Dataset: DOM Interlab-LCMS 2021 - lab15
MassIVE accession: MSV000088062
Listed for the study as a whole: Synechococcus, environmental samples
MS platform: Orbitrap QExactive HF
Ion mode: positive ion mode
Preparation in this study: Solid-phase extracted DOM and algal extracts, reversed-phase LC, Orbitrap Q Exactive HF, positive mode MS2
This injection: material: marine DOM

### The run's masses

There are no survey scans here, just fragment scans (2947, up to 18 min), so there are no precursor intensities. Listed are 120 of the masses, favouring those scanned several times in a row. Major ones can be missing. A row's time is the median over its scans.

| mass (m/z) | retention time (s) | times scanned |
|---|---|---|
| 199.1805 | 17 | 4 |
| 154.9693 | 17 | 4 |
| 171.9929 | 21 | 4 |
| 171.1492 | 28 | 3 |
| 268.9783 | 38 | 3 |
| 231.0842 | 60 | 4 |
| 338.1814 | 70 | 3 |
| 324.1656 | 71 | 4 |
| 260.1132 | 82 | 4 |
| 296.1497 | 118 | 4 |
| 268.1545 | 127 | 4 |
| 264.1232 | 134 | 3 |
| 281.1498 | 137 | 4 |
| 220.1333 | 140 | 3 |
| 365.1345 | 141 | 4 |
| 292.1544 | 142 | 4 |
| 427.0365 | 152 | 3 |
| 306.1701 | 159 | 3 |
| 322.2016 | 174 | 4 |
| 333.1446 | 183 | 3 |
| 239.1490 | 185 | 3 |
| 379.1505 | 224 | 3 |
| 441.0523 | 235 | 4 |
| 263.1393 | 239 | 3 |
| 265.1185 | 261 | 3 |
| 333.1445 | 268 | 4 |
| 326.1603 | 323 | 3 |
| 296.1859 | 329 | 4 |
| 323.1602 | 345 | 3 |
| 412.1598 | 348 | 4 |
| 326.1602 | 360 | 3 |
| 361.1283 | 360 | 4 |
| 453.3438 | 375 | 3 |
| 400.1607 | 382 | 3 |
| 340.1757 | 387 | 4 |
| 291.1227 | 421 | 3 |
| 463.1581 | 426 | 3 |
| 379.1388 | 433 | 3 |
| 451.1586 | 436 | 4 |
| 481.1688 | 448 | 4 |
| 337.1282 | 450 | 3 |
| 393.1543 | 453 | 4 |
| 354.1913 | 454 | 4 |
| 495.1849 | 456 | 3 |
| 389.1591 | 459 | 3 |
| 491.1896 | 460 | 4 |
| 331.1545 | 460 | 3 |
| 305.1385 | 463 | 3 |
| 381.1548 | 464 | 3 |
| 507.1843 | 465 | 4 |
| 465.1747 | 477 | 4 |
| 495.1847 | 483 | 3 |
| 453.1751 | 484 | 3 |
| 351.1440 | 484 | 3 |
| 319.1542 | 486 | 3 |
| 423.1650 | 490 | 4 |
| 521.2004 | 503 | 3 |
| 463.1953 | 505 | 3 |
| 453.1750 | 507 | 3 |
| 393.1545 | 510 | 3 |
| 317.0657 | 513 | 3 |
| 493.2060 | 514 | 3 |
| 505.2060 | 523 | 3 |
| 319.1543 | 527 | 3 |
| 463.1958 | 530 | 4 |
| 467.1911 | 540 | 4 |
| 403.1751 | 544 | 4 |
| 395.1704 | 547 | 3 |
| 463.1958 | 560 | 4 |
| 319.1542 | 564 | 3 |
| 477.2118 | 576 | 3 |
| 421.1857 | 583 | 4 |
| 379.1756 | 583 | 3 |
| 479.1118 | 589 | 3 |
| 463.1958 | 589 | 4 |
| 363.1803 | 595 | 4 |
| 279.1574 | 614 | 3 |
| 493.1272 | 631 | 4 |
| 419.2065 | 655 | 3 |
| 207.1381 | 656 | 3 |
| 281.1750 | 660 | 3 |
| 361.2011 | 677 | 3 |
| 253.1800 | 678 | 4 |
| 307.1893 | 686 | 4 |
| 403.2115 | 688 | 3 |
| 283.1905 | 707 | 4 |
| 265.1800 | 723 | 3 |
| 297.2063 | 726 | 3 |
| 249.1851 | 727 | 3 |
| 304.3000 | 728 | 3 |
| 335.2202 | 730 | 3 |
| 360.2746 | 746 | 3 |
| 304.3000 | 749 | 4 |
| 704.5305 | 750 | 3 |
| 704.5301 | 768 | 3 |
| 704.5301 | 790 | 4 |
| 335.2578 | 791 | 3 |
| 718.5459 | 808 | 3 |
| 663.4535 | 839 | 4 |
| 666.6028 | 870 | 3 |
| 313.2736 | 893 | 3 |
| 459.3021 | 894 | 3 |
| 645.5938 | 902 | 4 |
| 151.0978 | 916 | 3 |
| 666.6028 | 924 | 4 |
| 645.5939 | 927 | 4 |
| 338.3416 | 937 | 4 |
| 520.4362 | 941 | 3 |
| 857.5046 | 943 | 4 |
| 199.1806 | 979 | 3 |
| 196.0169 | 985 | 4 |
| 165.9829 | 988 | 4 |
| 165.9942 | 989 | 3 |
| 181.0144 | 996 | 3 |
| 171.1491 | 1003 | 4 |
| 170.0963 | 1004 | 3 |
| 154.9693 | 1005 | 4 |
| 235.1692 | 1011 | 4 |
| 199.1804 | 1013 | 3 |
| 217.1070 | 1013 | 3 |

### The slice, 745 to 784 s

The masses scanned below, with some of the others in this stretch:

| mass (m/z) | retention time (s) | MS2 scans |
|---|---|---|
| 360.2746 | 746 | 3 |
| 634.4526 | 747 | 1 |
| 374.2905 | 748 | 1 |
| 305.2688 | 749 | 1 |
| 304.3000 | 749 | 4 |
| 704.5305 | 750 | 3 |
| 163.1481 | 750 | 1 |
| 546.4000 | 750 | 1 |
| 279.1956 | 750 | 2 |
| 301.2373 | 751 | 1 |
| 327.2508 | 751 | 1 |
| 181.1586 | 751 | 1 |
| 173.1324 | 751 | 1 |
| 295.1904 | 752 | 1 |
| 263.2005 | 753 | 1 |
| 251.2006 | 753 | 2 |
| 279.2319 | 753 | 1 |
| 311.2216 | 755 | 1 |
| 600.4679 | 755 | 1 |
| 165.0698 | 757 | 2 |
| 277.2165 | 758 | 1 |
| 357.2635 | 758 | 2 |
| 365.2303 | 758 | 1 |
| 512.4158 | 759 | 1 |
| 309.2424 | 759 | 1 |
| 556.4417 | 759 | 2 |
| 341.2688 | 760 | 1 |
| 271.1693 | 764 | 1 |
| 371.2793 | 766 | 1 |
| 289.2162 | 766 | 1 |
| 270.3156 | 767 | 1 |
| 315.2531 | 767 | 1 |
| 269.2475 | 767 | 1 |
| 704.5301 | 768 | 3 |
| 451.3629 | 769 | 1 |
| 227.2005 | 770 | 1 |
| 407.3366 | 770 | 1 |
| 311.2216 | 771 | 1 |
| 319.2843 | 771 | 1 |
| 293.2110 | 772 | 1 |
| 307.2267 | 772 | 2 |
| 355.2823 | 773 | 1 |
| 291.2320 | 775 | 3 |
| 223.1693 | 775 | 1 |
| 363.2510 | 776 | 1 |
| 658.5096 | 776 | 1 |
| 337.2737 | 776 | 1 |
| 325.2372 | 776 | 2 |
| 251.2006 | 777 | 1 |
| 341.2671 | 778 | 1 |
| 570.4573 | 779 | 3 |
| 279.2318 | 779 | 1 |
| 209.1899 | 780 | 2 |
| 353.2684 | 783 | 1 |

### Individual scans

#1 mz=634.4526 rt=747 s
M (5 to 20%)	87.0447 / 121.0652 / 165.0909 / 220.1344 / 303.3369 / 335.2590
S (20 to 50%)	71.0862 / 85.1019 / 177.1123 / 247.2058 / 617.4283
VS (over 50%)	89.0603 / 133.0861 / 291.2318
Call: Ion formula C33H64NO10+; adduct and structure open.
Assigned peaks: 71.0862: C5H11+ | 85.1019: C6H13+ | 87.0447: C4H7O2+ | 89.0603: C4H9O2+ | 121.0652: C8H9O+ | 133.0861: C6H13O3+ | 165.0909: C10H13O2+ | 177.1123: C8H17O4+ | 220.1344: C13H18NO2+ | 247.2058: C17H27O+ | 291.2318: C19H31O2+ | 335.2590: C21H35O3+ | 617.4283: C33H61O10+

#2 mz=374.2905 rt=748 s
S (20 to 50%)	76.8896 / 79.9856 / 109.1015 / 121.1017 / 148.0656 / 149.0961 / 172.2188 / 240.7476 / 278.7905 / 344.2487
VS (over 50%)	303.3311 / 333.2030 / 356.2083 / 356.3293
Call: Tentative composition C20H40NO5+. This scan alone may not settle the call.

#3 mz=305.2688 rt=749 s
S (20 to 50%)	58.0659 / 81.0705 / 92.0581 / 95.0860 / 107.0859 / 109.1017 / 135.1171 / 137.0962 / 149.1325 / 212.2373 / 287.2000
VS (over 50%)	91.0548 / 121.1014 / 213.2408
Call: Tentative composition C17H37O4+.

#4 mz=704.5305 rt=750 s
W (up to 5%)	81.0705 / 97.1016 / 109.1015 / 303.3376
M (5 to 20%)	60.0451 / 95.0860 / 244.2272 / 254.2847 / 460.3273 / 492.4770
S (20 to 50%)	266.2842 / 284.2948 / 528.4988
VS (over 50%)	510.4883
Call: Tentatively Alpha-Galactouronosylceramide II, CCCCCCCCCCCCCCCC(O)C(COC1OC(C(=O)O)C(O)C(O)C1O)NC(=O)C(O)CCCCCCCCCCCC or a related isomer (C38H73NO10, [M+H]+). Class: Sphingolipids.
Assigned peaks: 60.0451: C2H6NO+ | 81.0705: C6H9+ | 95.0860: C7H11+ | 244.2272: C14H30NO2+ | 254.2847: C17H36N+ | 266.2842: C18H36N+ | 284.2948: C18H38NO+ | 460.3273: C24H46NO7+ | 510.4883: C32H64NO3+ | 528.4988: C32H66NO4+

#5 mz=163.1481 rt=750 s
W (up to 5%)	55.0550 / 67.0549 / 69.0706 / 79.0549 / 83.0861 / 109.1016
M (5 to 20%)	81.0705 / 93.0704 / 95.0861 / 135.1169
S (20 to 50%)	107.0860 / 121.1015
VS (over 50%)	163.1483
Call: Ion formula C12H19+; adduct and structure open.
Assigned peaks: 67.0549: C5H7+ | 69.0706: C5H9+ | 79.0549: C6H7+ | 81.0705: C6H9+ | 83.0861: C6H11+ | 93.0704: C7H9+ | 95.0861: C7H11+ | 107.0860: C8H11+ | 121.1015: C9H13+ | 135.1169: C10H15+ | 163.1483: C12H19+ precursor

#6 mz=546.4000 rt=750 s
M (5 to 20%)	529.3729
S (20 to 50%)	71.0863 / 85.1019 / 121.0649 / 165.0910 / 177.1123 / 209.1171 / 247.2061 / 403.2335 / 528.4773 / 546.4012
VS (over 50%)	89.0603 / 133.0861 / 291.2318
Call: Ion formula C29H56NO8+; adduct and structure open. Class: Benzene and substituted derivatives.
Assigned peaks: 71.0863: C5H11+ | 85.1019: C6H13+ | 121.0649: C8H9O+ | 165.0910: C10H13O2+ | 209.1171: C12H17O3+ | 247.2061: C17H27O+ | 291.2318: C19H31O2+ | 403.2335: C20H35O8+ | 546.4012: C29H56NO8+ precursor

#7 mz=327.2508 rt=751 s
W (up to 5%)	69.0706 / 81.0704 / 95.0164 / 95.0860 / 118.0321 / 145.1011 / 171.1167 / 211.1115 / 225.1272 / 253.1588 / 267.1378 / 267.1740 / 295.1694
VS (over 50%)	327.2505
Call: Low-mass fragments fit 95.0860 C7H11+, 81.0704 C6H9+, 69.0706 C5H9+.

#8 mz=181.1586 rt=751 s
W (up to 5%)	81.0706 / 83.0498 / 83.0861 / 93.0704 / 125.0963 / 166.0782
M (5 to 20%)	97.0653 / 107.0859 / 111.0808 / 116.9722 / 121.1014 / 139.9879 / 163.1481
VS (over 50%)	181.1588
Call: Ion formula C12H21O+; adduct and structure open.
Assigned peaks: 81.0706: C6H9+ | 83.0498: C5H7O+ | 83.0861: C6H11+ | 93.0704: C7H9+ | 97.0653: C6H9O+ | 107.0859: C8H11+ | 111.0808: C7H11O+ | 121.1014: C9H13+ | 125.0963: C8H13O+ | 163.1481: C12H19+ | 181.1588: C12H21O+ precursor

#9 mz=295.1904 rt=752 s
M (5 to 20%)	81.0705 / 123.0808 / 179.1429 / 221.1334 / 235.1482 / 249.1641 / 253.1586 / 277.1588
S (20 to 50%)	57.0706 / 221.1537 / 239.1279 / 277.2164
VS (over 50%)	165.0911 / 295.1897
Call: Losses from the precursor: C4H8 to 239.1279. Low-mass fragments fit 123.0808 C8H11O+, 81.0705 C6H9+, 57.0706 C4H9+.

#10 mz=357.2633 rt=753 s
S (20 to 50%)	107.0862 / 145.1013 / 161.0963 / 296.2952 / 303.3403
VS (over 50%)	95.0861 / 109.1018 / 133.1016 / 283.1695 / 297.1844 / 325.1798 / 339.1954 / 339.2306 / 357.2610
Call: Tentative composition C20H37O5+. This scan alone may not settle the call.
Chance of each structure for C20H36O5 [M+H]+: Lagochilin, CC1CCC2C(C)(CO)C(O)CCC2(C)C12CCC(CO)(CCO)O2 0.16 | something else 0.84
Assigned peaks: 95.0861: C7H11+ | 107.0862: C8H11+ | 109.1018: C8H13+ | 133.1016: C10H13+ | 145.1013: C11H13+ | 161.0963: C11H13O+ | 357.2610: C20H37O5+ precursor

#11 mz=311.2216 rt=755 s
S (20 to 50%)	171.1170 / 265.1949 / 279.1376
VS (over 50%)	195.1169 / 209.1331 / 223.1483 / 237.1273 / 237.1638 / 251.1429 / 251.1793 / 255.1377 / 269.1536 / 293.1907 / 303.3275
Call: Tentative composition C18H31O4+. The call may need more than this one scan.

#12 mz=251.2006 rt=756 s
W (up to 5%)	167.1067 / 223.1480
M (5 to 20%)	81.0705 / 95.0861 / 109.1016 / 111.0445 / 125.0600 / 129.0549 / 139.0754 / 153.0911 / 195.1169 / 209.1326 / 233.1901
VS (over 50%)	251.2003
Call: Ion formula C16H27O2+; adduct and structure open.
Assigned peaks: 81.0705: C6H9+ | 95.0861: C7H11+ | 109.1016: C8H13+ | 111.0445: C6H7O2+ | 125.0600: C7H9O2+ | 139.0754: C8H11O2+ | 153.0911: C9H13O2+ | 167.1067: C10H15O2+ | 233.1901: C16H25O+ | 251.2003: C16H27O2+ precursor

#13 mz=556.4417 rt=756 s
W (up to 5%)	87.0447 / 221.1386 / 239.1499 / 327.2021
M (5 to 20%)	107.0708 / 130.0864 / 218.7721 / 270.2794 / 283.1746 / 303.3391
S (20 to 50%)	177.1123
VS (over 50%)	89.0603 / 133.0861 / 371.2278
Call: [M+NH4]+ of C28H58O9; probably Octaethylene glycol monododecyl ether, CCCCCCCCCCCCOCCOCCOCCOCCOCCOCCOCCOCCO or a near isomer. Class: Organooxygen compounds.
Assigned peaks: 87.0447: C4H7O2+ | 89.0603: C4H9O2+ | 107.0708: C4H11O3+ | 133.0861: C6H13O3+ | 177.1123: C8H17O4+ | 221.1386: C10H21O5+ | 239.1499: C10H23O6+ | 270.2794: C17H36NO+ | 327.2021: C14H31O8+ | 371.2278: C16H35O9+

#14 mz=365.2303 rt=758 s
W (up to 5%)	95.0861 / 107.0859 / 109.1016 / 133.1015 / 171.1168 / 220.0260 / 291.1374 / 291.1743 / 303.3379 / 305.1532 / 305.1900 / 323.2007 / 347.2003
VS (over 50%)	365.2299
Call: Tentative composition C19H34NaO5+. This ion alone may not settle the call.
Assigned peaks: 95.0861: C7H11+ | 107.0859: C8H11+ | 109.1016: C8H13+ | 133.1015: C10H13+ | 171.1168: C13H15+ | 365.2299: C19H34NaO5+ precursor

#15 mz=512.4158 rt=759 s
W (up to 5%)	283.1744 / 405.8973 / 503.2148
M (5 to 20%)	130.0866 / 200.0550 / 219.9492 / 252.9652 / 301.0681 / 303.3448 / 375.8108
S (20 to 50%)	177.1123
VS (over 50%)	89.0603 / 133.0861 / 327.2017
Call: Ion C26H58NO8+, likely [M+NH4]+ of C26H54O8; structure open. Class: Organooxygen compounds.
Assigned peaks: 89.0603: C4H9O2+ | 133.0861: C6H13O3+ | 177.1123: C8H17O4+ | 327.2017: C14H31O8+

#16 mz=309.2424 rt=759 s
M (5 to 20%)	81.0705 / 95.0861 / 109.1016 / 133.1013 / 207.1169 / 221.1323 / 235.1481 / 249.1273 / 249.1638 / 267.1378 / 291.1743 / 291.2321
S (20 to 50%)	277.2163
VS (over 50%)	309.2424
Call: Ion formula C19H33O3+; adduct and structure open.

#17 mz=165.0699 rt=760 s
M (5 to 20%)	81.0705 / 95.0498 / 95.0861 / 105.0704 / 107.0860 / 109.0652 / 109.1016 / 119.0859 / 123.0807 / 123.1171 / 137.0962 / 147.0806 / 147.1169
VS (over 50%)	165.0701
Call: Not annotated.

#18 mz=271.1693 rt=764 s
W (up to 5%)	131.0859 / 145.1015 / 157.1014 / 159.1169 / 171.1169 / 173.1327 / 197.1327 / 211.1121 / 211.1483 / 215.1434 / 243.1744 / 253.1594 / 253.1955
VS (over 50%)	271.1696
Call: Ion formula C18H23O2+; adduct and structure open.
Assigned peaks: 131.0859: C10H11+ | 145.1015: C11H13+ | 157.1014: C12H13+ | 159.1169: C12H15+ | 171.1169: C13H15+ | 173.1327: C13H17+ | 197.1327: C15H17+ | 211.1121: C15H15O+ | 211.1483: C16H19+ | 215.1434: C15H19O+ | 243.1744: C17H23O+ | 253.1594: C18H21O+ | 271.1696: C18H23O2+ precursor

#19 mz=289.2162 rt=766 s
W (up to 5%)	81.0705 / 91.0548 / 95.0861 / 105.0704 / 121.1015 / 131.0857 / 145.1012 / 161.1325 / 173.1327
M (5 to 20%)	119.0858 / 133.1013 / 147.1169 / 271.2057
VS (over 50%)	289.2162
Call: Ion formula C19H29O2+; adduct and structure open.
Assigned peaks: 81.0705: C6H9+ | 91.0548: C7H7+ | 95.0861: C7H11+ | 105.0704: C8H9+ | 119.0858: C9H11+ | 121.1015: C9H13+ | 131.0857: C10H11+ | 133.1013: C10H13+ | 145.1012: C11H13+ | 147.1169: C11H15+ | 161.1325: C12H17+ | 173.1327: C13H17+ | 271.2057: C19H27O+ | 289.2162: C19H29O2+ precursor

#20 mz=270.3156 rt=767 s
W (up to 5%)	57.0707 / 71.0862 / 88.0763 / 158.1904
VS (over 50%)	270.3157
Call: Ion formula C18H40N+; adduct and structure open. Class: Organonitrogen compounds.
Assigned peaks: 57.0707: C4H9+ | 71.0862: C5H11+ | 158.1904: C10H24N+ | 270.3157: C18H40N+ precursor

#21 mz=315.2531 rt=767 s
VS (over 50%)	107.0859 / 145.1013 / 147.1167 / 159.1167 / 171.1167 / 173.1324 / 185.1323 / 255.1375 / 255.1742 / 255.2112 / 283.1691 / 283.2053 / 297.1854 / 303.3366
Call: Tentative composition C18H35O4+.

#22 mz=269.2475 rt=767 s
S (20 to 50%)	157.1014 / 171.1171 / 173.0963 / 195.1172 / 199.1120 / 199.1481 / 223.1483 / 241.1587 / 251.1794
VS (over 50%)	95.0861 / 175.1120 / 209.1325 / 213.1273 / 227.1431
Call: Tentative composition C17H33O2+. The call may need more than this one scan.

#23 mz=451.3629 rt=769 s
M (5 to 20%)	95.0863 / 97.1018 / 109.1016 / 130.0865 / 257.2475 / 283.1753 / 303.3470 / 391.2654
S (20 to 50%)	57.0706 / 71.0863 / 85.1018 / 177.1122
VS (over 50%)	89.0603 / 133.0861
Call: Tentatively Hexaethylene glycol monododecyl ether, CCCCCCCCCCCCOCCOCCOCCOCCOCCOCCO or a related isomer (C24H50O7, [M+H]+). Class: Organooxygen compounds.
Assigned peaks: 57.0706: C4H9+ | 71.0863: C5H11+ | 85.1018: C6H13+ | 95.0863: C7H11+ | 97.1018: C7H13+ | 109.1016: C8H13+ | 257.2475: C16H33O2+ | 283.1753: C12H27O7+

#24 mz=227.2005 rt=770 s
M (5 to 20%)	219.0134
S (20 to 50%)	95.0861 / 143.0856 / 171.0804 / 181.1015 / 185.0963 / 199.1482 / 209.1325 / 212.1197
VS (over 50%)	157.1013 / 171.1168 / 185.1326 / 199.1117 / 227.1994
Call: Tentative composition C14H27O2+. This ion alone may not settle the call.

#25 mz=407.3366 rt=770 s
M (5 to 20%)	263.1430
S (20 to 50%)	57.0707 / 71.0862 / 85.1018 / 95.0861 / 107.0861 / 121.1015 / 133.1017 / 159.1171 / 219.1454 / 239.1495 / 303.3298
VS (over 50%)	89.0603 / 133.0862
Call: [M+H]+ of C22H46O6; probably Laureth-5, CCCCCCCCCCCCOCCOCCOCCOCCOCCO or a near isomer. Class: Organooxygen compounds.
Chance of each structure for C22H46O6 [M+H]+: Laureth-5, CCCCCCCCCCCCOCCOCCOCCOCCOCCO 0.50 | CCCCCCC(C)CCCCOCCOCCOCCOCCOCCO 0.05 | something else 0.45
Assigned peaks: 57.0707: C4H9+ | 71.0862: C5H11+ | 85.1018: C6H13+ | 95.0861: C7H11+ | 107.0861: C8H11+ | 121.1015: C9H13+ | 133.1017: C10H13+ | 159.1171: C12H15+ | 239.1495: C10H23O6+

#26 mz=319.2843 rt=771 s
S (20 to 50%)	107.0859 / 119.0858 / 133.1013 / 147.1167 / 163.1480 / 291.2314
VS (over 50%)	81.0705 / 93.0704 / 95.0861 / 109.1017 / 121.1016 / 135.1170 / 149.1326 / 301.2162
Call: Ion C18H39O4+, likely [M+H]+ of C18H38O4; structure open.
Assigned peaks: 81.0705: C6H9+ | 93.0704: C7H9+ | 95.0861: C7H11+ | 107.0859: C8H11+ | 109.1017: C8H13+ | 119.0858: C9H11+ | 121.1016: C9H13+ | 133.1013: C10H13+ | 135.1170: C10H15+ | 147.1167: C11H15+ | 149.1326: C11H17+ | 163.1480: C12H19+

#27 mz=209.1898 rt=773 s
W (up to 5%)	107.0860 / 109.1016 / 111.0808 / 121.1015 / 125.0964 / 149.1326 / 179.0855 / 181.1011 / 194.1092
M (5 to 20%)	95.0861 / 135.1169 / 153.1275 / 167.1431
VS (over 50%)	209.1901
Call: Ion formula C14H25O+; adduct and structure open.
Assigned peaks: 95.0861: C7H11+ | 107.0860: C8H11+ | 109.1016: C8H13+ | 111.0808: C7H11O+ | 121.1015: C9H13+ | 125.0964: C8H13O+ | 135.1169: C10H15+ | 149.1326: C11H17+ | 153.1275: C10H17O+ | 167.1431: C11H19O+ | 209.1901: C14H25O+ precursor

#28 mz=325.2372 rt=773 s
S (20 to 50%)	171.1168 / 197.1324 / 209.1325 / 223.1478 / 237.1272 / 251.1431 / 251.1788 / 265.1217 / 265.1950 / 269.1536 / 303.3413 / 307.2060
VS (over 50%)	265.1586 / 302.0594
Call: Tentative composition C19H33O4+. This scan alone may not settle the call.

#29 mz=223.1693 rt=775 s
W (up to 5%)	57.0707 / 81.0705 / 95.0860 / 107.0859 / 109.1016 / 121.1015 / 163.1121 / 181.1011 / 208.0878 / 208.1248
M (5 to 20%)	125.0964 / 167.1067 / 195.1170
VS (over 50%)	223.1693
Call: Ion C14H23O2+, likely [M+H]+ of C14H22O2; structure open.
Chance of each structure for C14H22O2 [M+H]+: 2,5-Di-tert-butylhydroquinone, CC(C)(C)c1cc(O)c(C(C)(C)C)cc1O 0.08 | 2,6-Di-tert-butylhydroquinone, CC(C)(C)c1cc(O)cc(C(C)(C)C)c1O 0.07 | 3-ethenyl-7,9,11-trimethyl-2,4-dioxaspiro[5.5]undec-9-ene, C=CC1OCC2(CO1)C(C)C=C(C)CC2C 0.04 | something else 0.81
Assigned peaks: 57.0707: C4H9+ | 81.0705: C6H9+ | 95.0860: C7H11+ | 107.0859: C8H11+ | 109.1016: C8H13+ | 121.1015: C9H13+ | 125.0964: C8H13O+ | 163.1121: C11H15O+ | 167.1067: C10H15O2+ | 223.1693: C14H23O2+ precursor

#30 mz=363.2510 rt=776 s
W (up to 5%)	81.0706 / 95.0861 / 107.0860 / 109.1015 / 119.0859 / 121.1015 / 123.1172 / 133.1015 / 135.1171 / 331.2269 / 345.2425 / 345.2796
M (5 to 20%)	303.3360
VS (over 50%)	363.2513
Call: Tentative composition C20H36NaO4+.
Chance of each structure for C20H36O4 [M+Na]+: 11-deoxy Prostaglandin F1-beta, CCCCCC(O)C=CC1CCC(O)C1CCCCCCC(=O)O 0.13 | something else 0.87
Assigned peaks: 81.0706: C6H9+ | 95.0861: C7H11+ | 107.0860: C8H11+ | 109.1015: C8H13+ | 119.0859: C9H11+ | 121.1015: C9H13+ | 123.1172: C9H15+ | 133.1015: C10H13+ | 135.1171: C10H15+ | 331.2269: C19H32NaO3+ | 345.2425: C20H34NaO3+ | 363.2513: C20H36NaO4+ precursor

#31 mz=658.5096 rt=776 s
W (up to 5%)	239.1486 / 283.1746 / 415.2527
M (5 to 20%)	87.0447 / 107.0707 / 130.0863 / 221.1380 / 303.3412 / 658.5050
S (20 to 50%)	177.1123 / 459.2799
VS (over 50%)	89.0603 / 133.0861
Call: Ion C33H72NO11+, likely [M+NH4]+ of C33H68O11; structure open. Class: Organooxygen compounds.
Chance of each structure for C33H68O11 [M+NH4]+: C13-Alcohol-10-ethoxylate, CCCCCCCCCCCCCOCCOCCOCCOCCOCCOCCOCCOCCOCCOCCO 0.23 | CCCCCCCCCCCC(C)OCCOCCOCCOCCOCCOCCOCCOCCOCCOCCO 0.20 | CC(C)CCCCCCCCCCOCCOCCOCCOCCOCCOCCOCCOCCOCCOCCO 0.05 | something else 0.52
Assigned peaks: 87.0447: C4H7O2+ | 89.0603: C4H9O2+ | 107.0707: C4H11O3+ | 133.0861: C6H13O3+ | 177.1123: C8H17O4+ | 459.2799: C20H43O11+ | 658.5050: C33H72NO11+ precursor

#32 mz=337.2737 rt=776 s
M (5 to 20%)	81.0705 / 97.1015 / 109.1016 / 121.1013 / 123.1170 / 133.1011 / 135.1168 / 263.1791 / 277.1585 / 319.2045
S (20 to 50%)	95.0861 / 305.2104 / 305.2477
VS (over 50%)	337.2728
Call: Losses from the precursor: CH4O to 305.2477. Low-mass fragments fit 135.1168 C10H15+, 133.1011 C10H13+, 123.1170 C9H15+, 121.1013 C9H13+, 109.1016 C8H13+, 97.1015 C7H13+, 95.0861 C7H11+, 81.0705 C6H9+.

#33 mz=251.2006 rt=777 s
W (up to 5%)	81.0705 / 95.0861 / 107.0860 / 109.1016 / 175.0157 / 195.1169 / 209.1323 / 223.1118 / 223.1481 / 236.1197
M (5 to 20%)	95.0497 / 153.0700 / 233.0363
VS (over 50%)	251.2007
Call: Tentative composition C16H27O2+.

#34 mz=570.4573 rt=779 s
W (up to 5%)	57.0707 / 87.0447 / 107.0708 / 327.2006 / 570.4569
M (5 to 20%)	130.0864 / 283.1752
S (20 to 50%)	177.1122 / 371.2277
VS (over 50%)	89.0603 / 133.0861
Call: Ion C29H64NO9+, likely [M+NH4]+ of C29H60O9; structure open. Class: Organooxygen compounds.
Chance of each structure for C29H60O9 [M+NH4]+: CCCCCCCCCCCC(C)OCCOCCOCCOCCOCCOCCOCCOCCO 0.26 | CCCCCCCCCCCCCOCCOCCOCCOCCOCCOCCOCCOCCO 0.14 | CCCCCCCCCCC(CC)OCCOCCOCCOCCOCCOCCOCCOCCO (in silico) 0.04 | CCCCCCC(CCCCCC)OCCOCCOCCOCCOCCOCCOCCOCCO (in silico) 0.03 | something else 0.53
Assigned peaks: 87.0447: C4H7O2+ | 89.0603: C4H9O2+ | 107.0708: C4H11O3+ | 133.0861: C6H13O3+ | 177.1122: C8H17O4+ | 283.1752: C12H27O7+ | 371.2277: C16H35O9+ | 570.4569: C29H64NO9+ precursor

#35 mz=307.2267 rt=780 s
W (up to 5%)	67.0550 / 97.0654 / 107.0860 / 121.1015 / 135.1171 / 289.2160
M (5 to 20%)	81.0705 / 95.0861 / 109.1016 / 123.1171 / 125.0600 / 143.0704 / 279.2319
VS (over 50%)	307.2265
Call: Ion formula C19H31O3+; adduct and structure open.
Assigned peaks: 67.0550: C5H7+ | 81.0705: C6H9+ | 95.0861: C7H11+ | 97.0654: C6H9O+ | 107.0860: C8H11+ | 109.1016: C8H13+ | 121.1015: C9H13+ | 123.1171: C9H15+ | 125.0600: C7H9O2+ | 135.1171: C10H15+ | 143.0704: C7H11O3+ | 279.2319: C18H31O2+ | 307.2265: C19H31O3+ precursor

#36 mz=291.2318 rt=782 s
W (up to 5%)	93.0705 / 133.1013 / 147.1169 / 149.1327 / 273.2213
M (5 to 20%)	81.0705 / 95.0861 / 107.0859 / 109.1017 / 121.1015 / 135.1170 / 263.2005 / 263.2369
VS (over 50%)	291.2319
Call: Ion formula C19H31O2+; adduct and structure open.
Assigned peaks: 81.0705: C6H9+ | 93.0705: C7H9+ | 95.0861: C7H11+ | 107.0859: C8H11+ | 109.1017: C8H13+ | 121.1015: C9H13+ | 133.1013: C10H13+ | 135.1170: C10H15+ | 147.1169: C11H15+ | 149.1327: C11H17+ | 263.2005: C17H27O2+ | 263.2369: C18H31O+ | 273.2213: C19H29O+ | 291.2319: C19H31O2+ precursor

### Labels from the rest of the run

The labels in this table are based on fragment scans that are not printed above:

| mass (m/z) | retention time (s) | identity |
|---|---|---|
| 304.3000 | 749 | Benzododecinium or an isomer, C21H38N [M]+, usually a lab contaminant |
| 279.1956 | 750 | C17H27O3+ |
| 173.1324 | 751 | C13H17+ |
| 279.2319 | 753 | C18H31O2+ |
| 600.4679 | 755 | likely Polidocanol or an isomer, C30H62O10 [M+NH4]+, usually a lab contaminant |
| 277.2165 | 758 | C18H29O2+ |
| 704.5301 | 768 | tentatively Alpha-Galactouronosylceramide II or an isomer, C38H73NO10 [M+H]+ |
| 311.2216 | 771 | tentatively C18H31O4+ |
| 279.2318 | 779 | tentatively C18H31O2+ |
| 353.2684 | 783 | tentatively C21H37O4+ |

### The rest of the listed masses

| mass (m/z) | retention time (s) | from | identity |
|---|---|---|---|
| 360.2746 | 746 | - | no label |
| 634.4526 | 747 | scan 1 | C33H64NO10+ |
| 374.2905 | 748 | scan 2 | tentatively C20H40NO5+ |
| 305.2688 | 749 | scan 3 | tentatively C17H37O4+ |
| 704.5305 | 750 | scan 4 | tentatively Alpha-Galactouronosylceramide II or an isomer, C38H73NO10 [M+H]+ |
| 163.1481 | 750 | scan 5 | C12H19+ |
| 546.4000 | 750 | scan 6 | C29H56NO8+ |
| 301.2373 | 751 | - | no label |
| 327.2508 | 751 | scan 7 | no label |
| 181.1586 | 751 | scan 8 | C12H21O+ |
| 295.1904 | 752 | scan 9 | no label |
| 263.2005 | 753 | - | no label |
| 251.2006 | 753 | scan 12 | C16H27O2+ |
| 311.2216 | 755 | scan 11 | tentatively C18H31O4+ |
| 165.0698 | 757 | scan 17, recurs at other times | no label (perhaps background, or a peak's tail) |
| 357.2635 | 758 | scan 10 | tentatively C20H37O5+ |
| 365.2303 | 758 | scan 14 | tentatively C19H34NaO5+ |
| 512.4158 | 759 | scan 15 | probably C26H54O8 [M+NH4]+ |
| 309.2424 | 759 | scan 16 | probably C19H33O3+ |
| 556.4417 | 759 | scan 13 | likely Octaethylene glycol monododecyl ether or an isomer, C28H58O9 [M+NH4]+, usually a lab contaminant |
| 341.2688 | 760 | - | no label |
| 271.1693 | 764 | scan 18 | C18H23O2+ |
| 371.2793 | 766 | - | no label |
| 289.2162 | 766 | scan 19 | C19H29O2+ |
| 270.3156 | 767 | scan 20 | C18H40N+ |
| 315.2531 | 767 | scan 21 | tentatively C18H35O4+ |
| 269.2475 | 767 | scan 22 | tentatively C17H33O2+ |
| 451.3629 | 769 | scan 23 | tentatively Hexaethylene glycol monododecyl ether or an isomer, C24H50O7 [M+H]+, usually a lab contaminant |
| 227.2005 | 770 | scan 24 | tentatively C14H27O2+ |
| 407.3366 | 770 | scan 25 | likely Laureth-5 or an isomer, C22H46O6 [M+H]+, usually a lab contaminant |
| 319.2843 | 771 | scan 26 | probably C18H38O4 [M+H]+ |
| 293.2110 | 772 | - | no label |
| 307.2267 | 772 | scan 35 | C19H31O3+ |
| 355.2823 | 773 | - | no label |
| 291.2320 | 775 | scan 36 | C19H31O2+ |
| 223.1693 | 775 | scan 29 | probably C14H22O2 [M+H]+ |
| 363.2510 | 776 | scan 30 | tentatively C20H36NaO4+ |
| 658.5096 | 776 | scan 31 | probably C33H68O11 [M+NH4]+ |
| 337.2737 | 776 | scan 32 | no label |
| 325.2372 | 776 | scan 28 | tentatively C19H33O4+ |
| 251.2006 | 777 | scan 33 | tentatively C16H27O2+ |
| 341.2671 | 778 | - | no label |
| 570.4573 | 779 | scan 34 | probably C29H60O9 [M+NH4]+ |
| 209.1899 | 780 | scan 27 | C14H25O+ |